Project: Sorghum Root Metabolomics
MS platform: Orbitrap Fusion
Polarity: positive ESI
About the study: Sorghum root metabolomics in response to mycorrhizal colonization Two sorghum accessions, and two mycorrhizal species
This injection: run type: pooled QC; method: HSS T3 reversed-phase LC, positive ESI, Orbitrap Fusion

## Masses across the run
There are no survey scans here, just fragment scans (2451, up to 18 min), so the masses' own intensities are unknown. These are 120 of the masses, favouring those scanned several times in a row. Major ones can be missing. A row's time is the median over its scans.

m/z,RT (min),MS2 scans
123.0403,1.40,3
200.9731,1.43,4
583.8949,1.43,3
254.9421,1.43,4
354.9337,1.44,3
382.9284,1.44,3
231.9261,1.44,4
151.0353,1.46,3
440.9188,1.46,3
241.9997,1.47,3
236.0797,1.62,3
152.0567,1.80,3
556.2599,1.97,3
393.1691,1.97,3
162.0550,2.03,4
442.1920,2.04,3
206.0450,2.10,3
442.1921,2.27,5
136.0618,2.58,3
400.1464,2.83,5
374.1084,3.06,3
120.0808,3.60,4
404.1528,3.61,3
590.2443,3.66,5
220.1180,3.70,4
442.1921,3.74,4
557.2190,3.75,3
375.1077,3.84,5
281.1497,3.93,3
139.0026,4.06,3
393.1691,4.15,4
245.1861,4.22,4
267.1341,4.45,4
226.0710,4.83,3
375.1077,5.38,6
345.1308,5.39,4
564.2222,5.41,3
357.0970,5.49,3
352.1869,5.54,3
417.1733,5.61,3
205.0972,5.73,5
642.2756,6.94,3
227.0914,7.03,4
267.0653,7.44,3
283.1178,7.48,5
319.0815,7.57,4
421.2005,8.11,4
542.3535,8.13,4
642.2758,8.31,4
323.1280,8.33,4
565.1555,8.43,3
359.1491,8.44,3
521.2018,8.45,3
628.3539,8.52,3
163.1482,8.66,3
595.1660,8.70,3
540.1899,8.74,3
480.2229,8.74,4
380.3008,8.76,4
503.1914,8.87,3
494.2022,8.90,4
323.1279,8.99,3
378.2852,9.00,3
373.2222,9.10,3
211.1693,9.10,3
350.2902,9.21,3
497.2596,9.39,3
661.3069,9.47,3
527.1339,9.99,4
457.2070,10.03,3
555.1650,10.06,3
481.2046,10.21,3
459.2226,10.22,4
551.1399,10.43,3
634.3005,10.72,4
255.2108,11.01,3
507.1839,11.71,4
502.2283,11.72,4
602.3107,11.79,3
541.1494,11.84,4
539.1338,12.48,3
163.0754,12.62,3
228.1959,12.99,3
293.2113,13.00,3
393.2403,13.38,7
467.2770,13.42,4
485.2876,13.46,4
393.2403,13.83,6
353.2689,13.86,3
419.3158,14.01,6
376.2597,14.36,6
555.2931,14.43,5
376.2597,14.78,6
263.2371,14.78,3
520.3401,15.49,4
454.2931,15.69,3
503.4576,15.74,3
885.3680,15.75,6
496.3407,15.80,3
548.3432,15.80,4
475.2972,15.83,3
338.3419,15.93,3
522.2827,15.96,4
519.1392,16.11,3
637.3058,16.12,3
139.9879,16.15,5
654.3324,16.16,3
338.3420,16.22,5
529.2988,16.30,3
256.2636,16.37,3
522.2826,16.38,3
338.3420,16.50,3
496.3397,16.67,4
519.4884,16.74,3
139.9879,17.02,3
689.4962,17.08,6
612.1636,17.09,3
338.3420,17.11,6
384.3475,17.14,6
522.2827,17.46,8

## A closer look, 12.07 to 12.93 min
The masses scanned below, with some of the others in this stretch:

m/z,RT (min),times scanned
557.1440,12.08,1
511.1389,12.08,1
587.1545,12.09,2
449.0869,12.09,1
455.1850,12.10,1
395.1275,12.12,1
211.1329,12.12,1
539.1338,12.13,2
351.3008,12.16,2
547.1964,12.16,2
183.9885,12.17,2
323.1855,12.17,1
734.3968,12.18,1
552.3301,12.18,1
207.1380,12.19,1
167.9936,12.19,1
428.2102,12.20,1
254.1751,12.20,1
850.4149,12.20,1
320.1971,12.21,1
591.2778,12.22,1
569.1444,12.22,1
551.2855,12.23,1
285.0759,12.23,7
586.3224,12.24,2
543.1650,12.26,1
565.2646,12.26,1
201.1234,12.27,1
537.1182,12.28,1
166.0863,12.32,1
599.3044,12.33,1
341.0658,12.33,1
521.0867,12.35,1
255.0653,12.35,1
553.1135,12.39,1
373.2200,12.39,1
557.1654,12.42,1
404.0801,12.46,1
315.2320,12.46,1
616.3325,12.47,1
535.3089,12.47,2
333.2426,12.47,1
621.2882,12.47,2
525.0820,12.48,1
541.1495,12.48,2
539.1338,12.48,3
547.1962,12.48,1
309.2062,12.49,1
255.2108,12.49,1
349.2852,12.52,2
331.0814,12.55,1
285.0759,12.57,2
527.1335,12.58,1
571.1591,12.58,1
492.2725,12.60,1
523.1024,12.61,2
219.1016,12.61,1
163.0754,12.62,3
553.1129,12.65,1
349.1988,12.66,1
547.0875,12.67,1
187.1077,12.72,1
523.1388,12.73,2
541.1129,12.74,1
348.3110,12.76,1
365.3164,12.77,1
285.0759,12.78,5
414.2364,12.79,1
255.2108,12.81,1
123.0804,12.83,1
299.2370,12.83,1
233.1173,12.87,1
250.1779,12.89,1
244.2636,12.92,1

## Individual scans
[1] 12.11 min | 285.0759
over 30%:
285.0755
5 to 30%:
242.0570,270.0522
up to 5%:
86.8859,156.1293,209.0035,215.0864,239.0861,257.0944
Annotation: Ion C16H13O5+, likely [M+H]+ of C16H12O5; structure open.
Assigned peaks:
- m/z 242.0570 C14H10O4+•
- m/z 270.0522 C15H10O5+•
- m/z 285.0755 C16H13O5+ precursor
Candidates, with the chance of each:
- 2-(3-hydroxy-4-methoxyphenyl)chromenylium-5,7-diol, COc1ccc(-c2ccc3c(O)cc(O)cc3[o+]2)cc1O as [M]+ (0.14)
- Obtusifolin, COc1c(O)c(C)cc2c1C(=O)c1c(O)cccc1C2=O as [M+H]+ (0.06)
- none of these (0.80)

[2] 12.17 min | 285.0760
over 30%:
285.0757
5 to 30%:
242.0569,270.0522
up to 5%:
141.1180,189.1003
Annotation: Ion C16H13O5+, likely [M+H]+ of C16H12O5; structure open.
Assigned peaks:
- m/z 242.0569 C14H10O4+•
- m/z 270.0522 C15H10O5+•
- m/z 285.0757 C16H13O5+ precursor
Candidates, with the chance of each:
- 2-(3-hydroxy-4-methoxyphenyl)chromenylium-5,7-diol, COc1ccc(-c2ccc3c(O)cc(O)cc3[o+]2)cc1O as [M]+ (0.14)
- Obtusifolin, COc1c(O)c(C)cc2c1C(=O)c1c(O)cccc1C2=O as [M+H]+ (0.06)
- none of these (0.80)

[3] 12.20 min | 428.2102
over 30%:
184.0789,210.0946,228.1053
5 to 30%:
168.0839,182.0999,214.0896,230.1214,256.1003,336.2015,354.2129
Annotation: Ion formula probably C21H34NO6S+.
Assigned peaks:
- m/z 168.0839 C9H14NS+
- m/z 182.0999 C10H16NS+
- m/z 184.0789 C9H14NOS+
- m/z 210.0946 C11H16NOS+
- m/z 214.0896 C10H16NO2S+
- m/z 228.1053 C11H18NO2S+

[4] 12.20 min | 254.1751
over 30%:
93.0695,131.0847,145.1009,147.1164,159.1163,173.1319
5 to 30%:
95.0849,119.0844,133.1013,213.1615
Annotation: Ion C14H24NO3+, likely [M+NH4]+ of C14H20O3; structure open.
Assigned peaks:
- m/z 93.0695 C7H9+ (loss of C7H15NO3)
- m/z 95.0849 C7H11+ (loss of C7H13NO3)
- m/z 119.0844 C9H11+ (loss of C5H13NO3)
- m/z 131.0847 C10H11+
- m/z 133.1013 C10H13+ (loss of C4H11NO3)
- m/z 145.1009 C11H13+
- m/z 147.1164 C11H15+ (loss of C3H9NO3)
- m/z 159.1163 C12H15+
- m/z 173.1319 C13H17+

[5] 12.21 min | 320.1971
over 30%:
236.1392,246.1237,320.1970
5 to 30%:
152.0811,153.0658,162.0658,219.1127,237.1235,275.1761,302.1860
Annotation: Ion C17H26N3O3+, likely [M+H]+ of C17H25N3O3; structure open.
Assigned peaks:
- m/z 152.0811 C7H10N3O+ (loss of C10H16O2)
- m/z 153.0658 C7H9N2O2+ (loss of C10H17NO)
- m/z 162.0658 C8H8N3O+ (loss of C9H18O2)
- m/z 219.1127 C12H15N2O2+ (loss of C5H11NO)
- m/z 236.1392 C12H18N3O2+ (loss of C5H8O)
- m/z 246.1237 C13H16N3O2+ (loss of C4H10O)
- m/z 302.1860 C17H24N3O2+ (loss of H2O)
- m/z 320.1970 C17H26N3O3+ precursor

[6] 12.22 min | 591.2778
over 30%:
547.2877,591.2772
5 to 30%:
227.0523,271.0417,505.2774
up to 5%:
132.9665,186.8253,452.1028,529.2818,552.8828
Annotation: Ion C29H44NaO11+, likely [M+Na]+ of C29H44O11; structure open.

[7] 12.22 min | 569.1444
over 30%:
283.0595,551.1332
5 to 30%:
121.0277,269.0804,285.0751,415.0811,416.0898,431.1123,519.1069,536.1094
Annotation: Ion C32H25O10+, likely [M+H]+ of C32H24O10; structure open.
Assigned peaks:
- m/z 121.0277 C7H5O2+
- m/z 269.0804 C16H13O4+
- m/z 283.0595 C16H11O5+
- m/z 285.0751 C16H13O5+
- m/z 519.1069 C31H19O8+
- m/z 536.1094 C31H20O9+•
- m/z 551.1332 C32H23O9+ (loss of H2O)

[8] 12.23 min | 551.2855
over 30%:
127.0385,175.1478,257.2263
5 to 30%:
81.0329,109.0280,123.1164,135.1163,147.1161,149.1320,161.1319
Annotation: [M+H]+ of C29H42O10; a weak lead is C=C1CC23CCC4C(C)(C(=O)OC5OC(COC(=O)CC(=O)O)C(O)C(O)C5O)CCCC4(C)C2CCC1C3 or something close to it. Class: Prenol lipids.
Assigned peaks:
- m/z 81.0329 C5H5O+
- m/z 109.0280 C6H5O2+
- m/z 123.1164 C9H15+
- m/z 127.0385 C6H7O3+
- m/z 135.1163 C10H15+
- m/z 147.1161 C11H15+
- m/z 149.1320 C11H17+
- m/z 161.1319 C12H17+
- m/z 175.1478 C13H19+
- m/z 257.2263 C19H29+
Candidates for C29H42O10 [M+H]+, with the chance of each:
- C=C1CC23CCC4C(C)(C(=O)OC5OC(COC(=O)CC(=O)O)C(O)C(O)C5O)CCCC4(C)C2CCC1C3 (0.28)
- C=C1CC23CCC4C(C)(C(=O)OC5OC(CO)C(O)C(O)C5OC(=O)CC(=O)O)CCCC4(C)C2CCC1C3 (0.04)
- none of these (0.68)

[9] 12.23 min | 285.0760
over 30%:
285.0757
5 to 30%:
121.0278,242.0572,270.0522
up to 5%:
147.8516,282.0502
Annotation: [M+H]+ of C16H12O5; a weak lead is Genkwanin, COc1cc(O)c2c(=O)cc(-c3ccc(O)cc3)oc2c1 or something close to it. Class: Flavonoids.
Assigned peaks:
- m/z 121.0278 C7H5O2+ (loss of C9H8O3)
- m/z 242.0572 C14H10O4+•
- m/z 270.0522 C15H10O5+•
- m/z 285.0757 C16H13O5+ precursor
Candidates, with the chance of each:
- Genkwanin, COc1cc(O)c2c(=O)cc(-c3ccc(O)cc3)oc2c1 as [M+H]+ (0.30)
- 2-(3-hydroxy-4-methoxyphenyl)chromenylium-5,7-diol, COc1ccc(-c2ccc3c(O)cc(O)cc3[o+]2)cc1O as [M]+ (0.05)
- 2-(4-hydroxyphenyl)-5-methoxychromenylium-6,7-diol, COc1c(O)c(O)cc2[o+]c(-c3ccc(O)cc3)ccc12 as [M]+ (0.05)
- none of these (0.60)

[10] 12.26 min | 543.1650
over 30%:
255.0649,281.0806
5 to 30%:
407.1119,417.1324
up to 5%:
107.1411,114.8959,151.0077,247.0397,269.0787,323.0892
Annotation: Candidate ion formulas, none certain: C23H31N2O11S+ 0.11.

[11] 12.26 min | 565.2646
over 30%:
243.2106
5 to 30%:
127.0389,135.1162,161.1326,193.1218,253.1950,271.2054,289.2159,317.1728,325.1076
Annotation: Ion formula probably C29H41O11+.
Assigned peaks:
- m/z 127.0389 C6H7O3+
- m/z 135.1162 C10H15+
- m/z 161.1326 C12H17+
- m/z 193.1218 C12H17O2+
- m/z 243.2106 C18H27+
- m/z 253.1950 C19H25+
- m/z 271.2054 C19H27O+
- m/z 289.2159 C19H29O2+
- m/z 317.1728 C19H25O4+

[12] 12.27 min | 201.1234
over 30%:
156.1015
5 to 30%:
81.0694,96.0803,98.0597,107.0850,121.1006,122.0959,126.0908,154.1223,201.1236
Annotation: Composition C9H17N2O3+; not identified further.
Assigned peaks:
- m/z 81.0694 C6H9+ (loss of C3H8N2O3)
- m/z 96.0803 C6H10N+ (loss of C3H7NO3)
- m/z 98.0597 C5H8NO+ (loss of C4H9NO2)
- m/z 107.0850 C8H11+ (loss of CH6N2O3)
- m/z 122.0959 C8H12N+ (loss of CH5NO3)
- m/z 126.0908 C7H12NO+ (loss of C2H5NO2)
- m/z 156.1015 C8H14NO2+ (loss of CH3NO)
- m/z 201.1236 C9H17N2O3+ precursor

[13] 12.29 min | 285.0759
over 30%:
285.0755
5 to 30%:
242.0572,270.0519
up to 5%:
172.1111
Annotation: Ion C16H13O5+, likely [M+H]+ of C16H12O5; structure open.
Assigned peaks:
- m/z 242.0572 C14H10O4+•
- m/z 270.0519 C15H10O5+•
- m/z 285.0755 C16H13O5+ precursor
Candidates, with the chance of each:
- 2-(3-hydroxy-4-methoxyphenyl)chromenylium-5,7-diol, COc1ccc(-c2ccc3c(O)cc(O)cc3[o+]2)cc1O as [M]+ (0.14)
- Genkwanin, COc1cc(O)c2c(=O)cc(-c3ccc(O)cc3)oc2c1 as [M+H]+ (0.07)
- Acacetin, COc1ccc(-c2cc(=O)c3c(O)cc(O)cc3o2)cc1 as [M+H]+ (0.05)
- none of these (0.74)

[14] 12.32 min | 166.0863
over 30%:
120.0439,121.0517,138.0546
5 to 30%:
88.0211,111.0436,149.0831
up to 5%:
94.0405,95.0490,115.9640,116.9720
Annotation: Tentatively (NE)-N-[(4-ethoxyphenyl)methylidene]hydroxylamine, CCOc1ccc(C=NO)cc1 (C9H11NO2, [M+H]+).
Assigned peaks:
- m/z 111.0436 C6H7O2+ (loss of C3H5N)
- m/z 120.0439 C7H6NO+ (loss of C2H6O)
- m/z 121.0517 C7H7NO+•
- m/z 138.0546 C7H8NO2+ (loss of C2H4)
Candidates for C9H11NO2 [M+H]+, with the chance of each:
- (NE)-N-[(4-ethoxyphenyl)methylidene]hydroxylamine, CCOc1ccc(C=NO)cc1 (0.68)
- 4-(1-oxidoazetidin-1-ium-1-yl)phenol, [O-][N+]1(c2ccc(O)cc2)CCC1 (0.05)
- none of these (0.27)

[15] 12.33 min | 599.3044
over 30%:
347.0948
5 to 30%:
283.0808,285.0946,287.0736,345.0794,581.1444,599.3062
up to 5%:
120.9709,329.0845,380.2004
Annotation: Ion C28H48NaO12+, likely [M+Na]+ of C28H48O12; structure open.

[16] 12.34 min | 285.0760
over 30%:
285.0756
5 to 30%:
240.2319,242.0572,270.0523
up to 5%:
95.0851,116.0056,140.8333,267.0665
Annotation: Composition C16H13O5+; not identified further.

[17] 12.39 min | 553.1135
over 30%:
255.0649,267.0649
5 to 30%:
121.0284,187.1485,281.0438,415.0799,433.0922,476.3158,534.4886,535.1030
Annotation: Ion formula probably C31H21O10+.
Assigned peaks:
- m/z 121.0284 C7H5O2+
- m/z 255.0649 C15H11O4+
- m/z 267.0649 C16H11O4+
- m/z 281.0438 C16H9O5+
- m/z 415.0799 C24H15O7+ (loss of C7H6O3)

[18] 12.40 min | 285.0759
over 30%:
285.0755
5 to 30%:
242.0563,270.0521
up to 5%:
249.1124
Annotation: Ion C16H13O5+, likely [M+H]+ of C16H12O5; structure open.
Assigned peaks:
- m/z 242.0563 C14H10O4+•
- m/z 270.0521 C15H10O5+•
- m/z 285.0755 C16H13O5+ precursor
Candidates, with the chance of each:
- 2-(3-hydroxy-4-methoxyphenyl)chromenylium-5,7-diol, COc1ccc(-c2ccc3c(O)cc(O)cc3[o+]2)cc1O as [M]+ (0.08)
- biochanin A, COc1ccc(-c2coc3cc(O)cc(O)c3c2=O)cc1 as [M+H]+ (0.05)
- Acacetin, COc1ccc(-c2cc(=O)c3c(O)cc(O)cc3o2)cc1 as [M+H]+ (0.05)
- Glycitein, COc1cc2c(=O)c(-c3ccc(O)cc3)coc2cc1O as [M+H]+ (0.03)
- none of these (0.79)

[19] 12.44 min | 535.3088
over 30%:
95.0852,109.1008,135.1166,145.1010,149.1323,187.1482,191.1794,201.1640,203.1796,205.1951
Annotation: Small ions: 149.1323 C11H17+, 145.1010 C11H13+, 135.1166 C10H15+, 109.1008 C8H13+, 95.0852 C7H11+.

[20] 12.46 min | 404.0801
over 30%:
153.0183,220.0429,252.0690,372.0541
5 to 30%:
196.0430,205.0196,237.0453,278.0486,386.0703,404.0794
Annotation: Ion C19H18NO7S+, likely [M+H]+ of C19H17NO7S; structure open.

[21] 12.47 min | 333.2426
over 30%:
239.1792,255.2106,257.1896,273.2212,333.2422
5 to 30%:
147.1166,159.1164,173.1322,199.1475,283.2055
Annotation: Ion C21H33O3+, likely [M+H]+ of C21H32O3; structure open.
Assigned peaks:
- m/z 147.1166 C11H15+ (loss of C10H18O3)
- m/z 159.1164 C12H15+ (loss of C9H18O3)
- m/z 173.1322 C13H17+ (loss of C8H16O3)
- m/z 199.1475 C15H19+ (loss of C6H14O3)
- m/z 239.1792 C18H23+
- m/z 255.2106 C19H27+ (loss of C2H6O3)
- m/z 257.1896 C18H25O+ (loss of C3H8O2)
- m/z 273.2212 C19H29O+ (loss of C2H4O2)
- m/z 283.2055 C20H27O+
- m/z 333.2422 C21H33O3+ precursor
Candidates for C21H32O3 [M+H]+, with the chance of each:
- COC(=O)C1(C)CCCC2(C)C1CCC13CC(C)(CCC12)CC3=O (0.06)
- COC(=O)C1(C)CCCC2(C)C3CCC4CC3(CCC12)CC41CO1 (0.04)
- none of these (0.90)

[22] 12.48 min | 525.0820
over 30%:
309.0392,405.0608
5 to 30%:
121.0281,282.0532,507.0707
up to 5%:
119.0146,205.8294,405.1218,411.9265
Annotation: Ion C29H17O10+, likely [M+H]+ of C29H16O10; structure open.

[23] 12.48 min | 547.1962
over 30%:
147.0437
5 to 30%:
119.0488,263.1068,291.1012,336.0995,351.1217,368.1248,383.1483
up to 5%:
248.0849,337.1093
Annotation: Ion C31H31O9+, likely [M+H]+ of C31H30O9; structure open.
Assigned peaks:
- m/z 119.0488 C8H7O+
- m/z 147.0437 C9H7O2+
- m/z 291.1012 C19H15O3+
- m/z 351.1217 C21H19O5+ (loss of C10H12O4)
- m/z 368.1248 C21H20O6+•
- m/z 383.1483 C22H23O6+ (loss of C9H8O3)

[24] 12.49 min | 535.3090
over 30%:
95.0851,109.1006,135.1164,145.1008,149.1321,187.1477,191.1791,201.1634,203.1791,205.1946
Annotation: Candidate ion formulas, none certain: C30H47O6S+ 0.89. The first would be C30H46O6S as [M+H]+. Under C30H47O6S+: assigned ions: 205.1946 C15H25+, 203.1791 C15H23+, 201.1634 C15H21+, 191.1791 C14H23+, 187.1477 C14H19+, 149.1321 C11H17+, 145.1008 C11H13+, 135.1164 C10H15+, 109.1006 C8H13+, 95.0851 C7H11+.

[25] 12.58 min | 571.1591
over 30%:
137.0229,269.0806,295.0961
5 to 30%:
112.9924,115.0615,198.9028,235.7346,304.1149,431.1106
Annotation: Ion formula probably C32H27O10+. A better scan would help confirm this.
Assigned peaks:
- m/z 137.0229 C7H5O3+
- m/z 269.0806 C16H13O4+
- m/z 295.0961 C18H15O4+
- m/z 431.1106 C25H19O7+ (loss of C7H8O3)

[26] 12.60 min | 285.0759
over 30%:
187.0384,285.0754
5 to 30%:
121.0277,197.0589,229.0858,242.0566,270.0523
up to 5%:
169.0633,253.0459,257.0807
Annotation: [M+H]+ of C16H12O5; a weak lead is Genkwanin, COc1cc(O)c2c(=O)cc(-c3ccc(O)cc3)oc2c1 or something close to it.
Assigned peaks:
- m/z 121.0277 C7H5O2+ (loss of C9H8O3)
- m/z 169.0633 C12H9O+ (loss of C4H4O4)
- m/z 187.0384 C11H7O3+ (loss of C5H6O2)
- m/z 197.0589 C13H9O2+ (loss of C3H4O3)
- m/z 229.0858 C14H13O3+ (loss of C2O2)
- m/z 242.0566 C14H10O4+•
- m/z 257.0807 C15H13O4+ (loss of CO)
- m/z 270.0523 C15H10O5+•
- m/z 285.0754 C16H13O5+ precursor
Candidates for C16H12O5 [M+H]+, with the chance of each:
- Genkwanin, COc1cc(O)c2c(=O)cc(-c3ccc(O)cc3)oc2c1 (0.38)
- Prunetin, COc1cc(O)c2c(=O)c(-c3ccc(O)cc3)coc2c1 (0.06)
- none of these (0.56)

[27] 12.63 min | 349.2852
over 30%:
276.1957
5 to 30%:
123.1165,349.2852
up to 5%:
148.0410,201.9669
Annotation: Ion C21H37N2O2+, likely [M+H]+ of C21H36N2O2; structure open.
Assigned peaks:
- m/z 123.1165 C9H15+
- m/z 276.1957 C17H26NO2+ (loss of C4H11N)
- m/z 349.2852 C21H37N2O2+ precursor
Candidates for C21H36N2O2 [M+H]+, with the chance of each:
- C=C1CCCC2(C)CC3OC(=O)C(CNCCN(CC)CC)C3CC12 (0.08)
- CCN(CC)CCNCC1C(=O)OC2CC3(C)CCCC(C)C3=CC21 (0.03)
- none of these (0.89)

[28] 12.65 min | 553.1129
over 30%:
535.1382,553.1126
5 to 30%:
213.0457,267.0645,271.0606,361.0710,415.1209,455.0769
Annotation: Composition C31H21O10+; not identified further. A better scan would help confirm this.

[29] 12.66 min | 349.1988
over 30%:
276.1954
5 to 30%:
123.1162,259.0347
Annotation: Composition C18H30NaO5+; not identified further. Another ion of the same compound would help confirm this.

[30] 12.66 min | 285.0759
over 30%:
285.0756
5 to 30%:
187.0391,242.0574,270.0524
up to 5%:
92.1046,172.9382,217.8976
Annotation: Ion C16H13O5+, likely [M+H]+ of C16H12O5; structure open.

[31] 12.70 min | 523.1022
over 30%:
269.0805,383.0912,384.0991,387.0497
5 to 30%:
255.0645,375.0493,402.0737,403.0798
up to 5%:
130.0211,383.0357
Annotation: Ion formula probably C30H19O9+. A better scan would help confirm this.

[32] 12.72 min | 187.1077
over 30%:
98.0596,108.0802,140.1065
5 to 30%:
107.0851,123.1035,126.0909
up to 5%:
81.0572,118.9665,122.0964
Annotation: Ion C8H15N2O3+, likely [M+H]+ of C8H14N2O3; structure open.

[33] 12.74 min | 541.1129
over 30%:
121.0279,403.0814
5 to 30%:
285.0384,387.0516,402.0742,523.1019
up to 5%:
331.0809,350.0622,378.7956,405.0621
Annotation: Ion C30H21O10+, likely [M+H]+ of C30H20O10; structure open.
Assigned peaks:
- m/z 121.0279 C7H5O2+
- m/z 285.0384 C15H9O6+
- m/z 523.1019 C30H19O9+ (loss of H2O)

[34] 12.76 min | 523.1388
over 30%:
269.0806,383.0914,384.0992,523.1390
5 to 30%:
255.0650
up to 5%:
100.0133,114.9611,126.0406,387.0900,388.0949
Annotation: Ion formula probably C31H23O8+.

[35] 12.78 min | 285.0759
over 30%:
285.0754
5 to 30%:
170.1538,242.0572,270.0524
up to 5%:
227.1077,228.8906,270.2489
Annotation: Composition C16H13O5+; not identified further.

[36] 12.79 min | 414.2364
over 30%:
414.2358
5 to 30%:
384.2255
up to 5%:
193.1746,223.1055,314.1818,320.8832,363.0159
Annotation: Ion C21H33N3NaO4+, likely [M+Na]+ of C21H33N3O4; structure open. Another ion of the same compound would help confirm this.
Assigned peaks:
- m/z 314.1818 C16H25N3NaO2+ (loss of C5H8O2)
- m/z 384.2255 C20H31N3NaO3+ (loss of CH2O)
- m/z 414.2358 C21H33N3NaO4+ precursor

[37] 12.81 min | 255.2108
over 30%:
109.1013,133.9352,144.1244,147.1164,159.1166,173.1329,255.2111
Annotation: Ion formula probably C19H27+.
Assigned peaks:
- m/z 109.1013 C8H13+ (loss of C11H14)
- m/z 147.1164 C11H15+ (loss of C8H12)
- m/z 159.1166 C12H15+ (loss of C7H12)
- m/z 255.2111 C19H27+ precursor

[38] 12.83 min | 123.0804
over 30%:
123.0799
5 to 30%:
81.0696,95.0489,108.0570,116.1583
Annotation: Ion C8H11O+, likely [M+H]+ of C8H10O; structure open.
Assigned peaks:
- m/z 81.0696 C6H9+ (loss of C2H2O)
- m/z 95.0489 C6H7O+ (loss of C2H4)
- m/z 108.0570 C7H8O+•
- m/z 123.0799 C8H11O+ precursor
Candidates for C8H10O [M+H]+, with the chance of each:
- 2-Ethylphenol, CCc1ccccc1O (0.39)
- 4-Ethylphenol, CCc1ccc(O)cc1 (0.07)
- 5-methylcyclohepta-1,4,6-trien-1-ol, CC1=CCC=C(O)C=C1 (0.05)
- none of these (0.49)

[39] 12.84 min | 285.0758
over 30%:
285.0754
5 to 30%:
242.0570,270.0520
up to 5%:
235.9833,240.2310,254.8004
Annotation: Ion C16H13O5+, likely [M+H]+ of C16H12O5; structure open.
Assigned peaks:
- m/z 242.0570 C14H10O4+•
- m/z 270.0520 C15H10O5+•
- m/z 285.0754 C16H13O5+ precursor
Candidates, with the chance of each:
- 2-(3-hydroxy-4-methoxyphenyl)chromenylium-5,7-diol, COc1ccc(-c2ccc3c(O)cc(O)cc3[o+]2)cc1O as [M]+ (0.13)
- biochanin A, COc1ccc(-c2coc3cc(O)cc(O)c3c2=O)cc1 as [M+H]+ (0.07)
- Acacetin, COc1ccc(-c2cc(=O)c3c(O)cc(O)cc3o2)cc1 as [M+H]+ (0.07)
- none of these (0.73)

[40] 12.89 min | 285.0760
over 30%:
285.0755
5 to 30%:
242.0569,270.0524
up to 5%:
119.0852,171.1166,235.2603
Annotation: Ion C16H13O5+, likely [M+H]+ of C16H12O5; structure open.

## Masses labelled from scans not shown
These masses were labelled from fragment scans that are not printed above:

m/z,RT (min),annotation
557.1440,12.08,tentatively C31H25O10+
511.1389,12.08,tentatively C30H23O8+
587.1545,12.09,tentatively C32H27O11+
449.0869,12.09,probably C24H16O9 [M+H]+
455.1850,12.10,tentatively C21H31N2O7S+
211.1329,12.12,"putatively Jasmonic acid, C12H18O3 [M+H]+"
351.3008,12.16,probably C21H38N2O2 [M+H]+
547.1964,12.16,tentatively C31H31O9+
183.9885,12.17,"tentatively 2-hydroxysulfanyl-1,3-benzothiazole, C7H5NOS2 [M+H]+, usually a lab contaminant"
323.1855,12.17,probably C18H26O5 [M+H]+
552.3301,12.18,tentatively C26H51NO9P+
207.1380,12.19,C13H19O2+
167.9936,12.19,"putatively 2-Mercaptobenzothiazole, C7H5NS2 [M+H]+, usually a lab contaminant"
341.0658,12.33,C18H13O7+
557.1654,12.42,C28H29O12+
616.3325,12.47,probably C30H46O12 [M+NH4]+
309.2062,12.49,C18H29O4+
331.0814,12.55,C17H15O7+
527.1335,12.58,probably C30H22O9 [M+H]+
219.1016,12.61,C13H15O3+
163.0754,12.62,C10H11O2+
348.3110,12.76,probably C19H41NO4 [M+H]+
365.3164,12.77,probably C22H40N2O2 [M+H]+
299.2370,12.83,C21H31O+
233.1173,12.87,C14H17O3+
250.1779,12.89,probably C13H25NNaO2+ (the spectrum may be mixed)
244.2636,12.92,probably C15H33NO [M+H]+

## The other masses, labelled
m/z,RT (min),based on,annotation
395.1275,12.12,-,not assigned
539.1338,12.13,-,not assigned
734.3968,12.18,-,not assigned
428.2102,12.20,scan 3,tentatively C21H34NO6S+
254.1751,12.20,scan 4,probably C14H20O3 [M+NH4]+
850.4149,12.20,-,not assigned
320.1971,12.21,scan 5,probably C17H25N3O3 [M+H]+
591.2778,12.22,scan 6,probably C29H44O11 [M+Na]+
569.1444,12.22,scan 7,probably C32H24O10 [M+H]+
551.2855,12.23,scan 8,"tentatively C=C1CC23CCC4C(C)(C(=O)OC5OC(COC(=O)CC(=O)O)C(O)C(O)C5O)CCCC4(C)C2CCC1C3 or an isomer, C29H42O10 [M+H]+"
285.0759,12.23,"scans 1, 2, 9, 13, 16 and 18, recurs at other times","tentatively Genkwanin or an isomer, C16H12O5 [M+H]+ (perhaps background, or a peak's tail)"
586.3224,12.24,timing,probably [M+NH4]+ of the molecule that gives 591.2778 (C29H44O11)
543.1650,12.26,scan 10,not assigned
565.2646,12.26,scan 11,tentatively C29H41O11+
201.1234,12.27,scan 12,C9H17N2O3+
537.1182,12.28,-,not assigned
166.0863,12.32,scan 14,"tentatively (NE)-N-[(4-ethoxyphenyl)methylidene]hydroxylamine, C9H11NO2 [M+H]+"
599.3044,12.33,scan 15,probably C28H48O12 [M+Na]+
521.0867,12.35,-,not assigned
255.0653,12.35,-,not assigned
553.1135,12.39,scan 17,tentatively C31H21O10+
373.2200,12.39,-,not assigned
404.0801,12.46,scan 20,probably C19H17NO7S [M+H]+
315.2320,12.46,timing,probably [M+H-H2O]+ of the molecule that gives 333.2426 (C21H32O3)
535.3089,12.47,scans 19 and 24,not assigned
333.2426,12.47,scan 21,probably C21H32O3 [M+H]+
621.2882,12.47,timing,probably [M+Na]+ of the molecule that gives 616.3325 (C30H46O12)
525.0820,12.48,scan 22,probably C29H16O10 [M+H]+
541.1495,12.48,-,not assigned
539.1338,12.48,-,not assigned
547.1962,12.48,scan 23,probably C31H30O9 [M+H]+
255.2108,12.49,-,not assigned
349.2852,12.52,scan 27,probably C21H36N2O2 [M+H]+
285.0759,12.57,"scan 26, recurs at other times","tentatively Genkwanin or an isomer, C16H12O5 [M+H]+ (perhaps background, or a peak's tail)"
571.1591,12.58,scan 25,tentatively C32H27O10+
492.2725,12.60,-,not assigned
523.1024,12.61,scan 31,tentatively C30H19O9+
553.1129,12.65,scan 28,probably C31H21O10+
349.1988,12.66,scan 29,probably C18H30NaO5+
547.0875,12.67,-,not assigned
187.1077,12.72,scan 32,probably C8H14N2O3 [M+H]+
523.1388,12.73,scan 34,tentatively C31H23O8+
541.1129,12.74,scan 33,probably C30H20O10 [M+H]+
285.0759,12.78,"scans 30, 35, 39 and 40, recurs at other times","probably C16H12O5 [M+H]+ (perhaps background, or a peak's tail)"
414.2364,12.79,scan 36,probably C21H33N3O4 [M+Na]+
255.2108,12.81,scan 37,tentatively C19H27+
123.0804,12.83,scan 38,probably C8H10O [M+H]+

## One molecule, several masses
- At 12.22 min, 2 masses probably come from one molecule, C29H44O11: 591.2778 [M+Na]+ and 586.3224 [M+NH4]+.
- At 12.47 min, 2 masses probably come from one molecule, C30H46O12: 616.3325 [M+NH4]+ and 621.2882 [M+Na]+.
- At 12.47 min, 2 masses probably come from one molecule, C21H32O3: 333.2426 [M+H]+ and 315.2320 [M+H-H2O]+.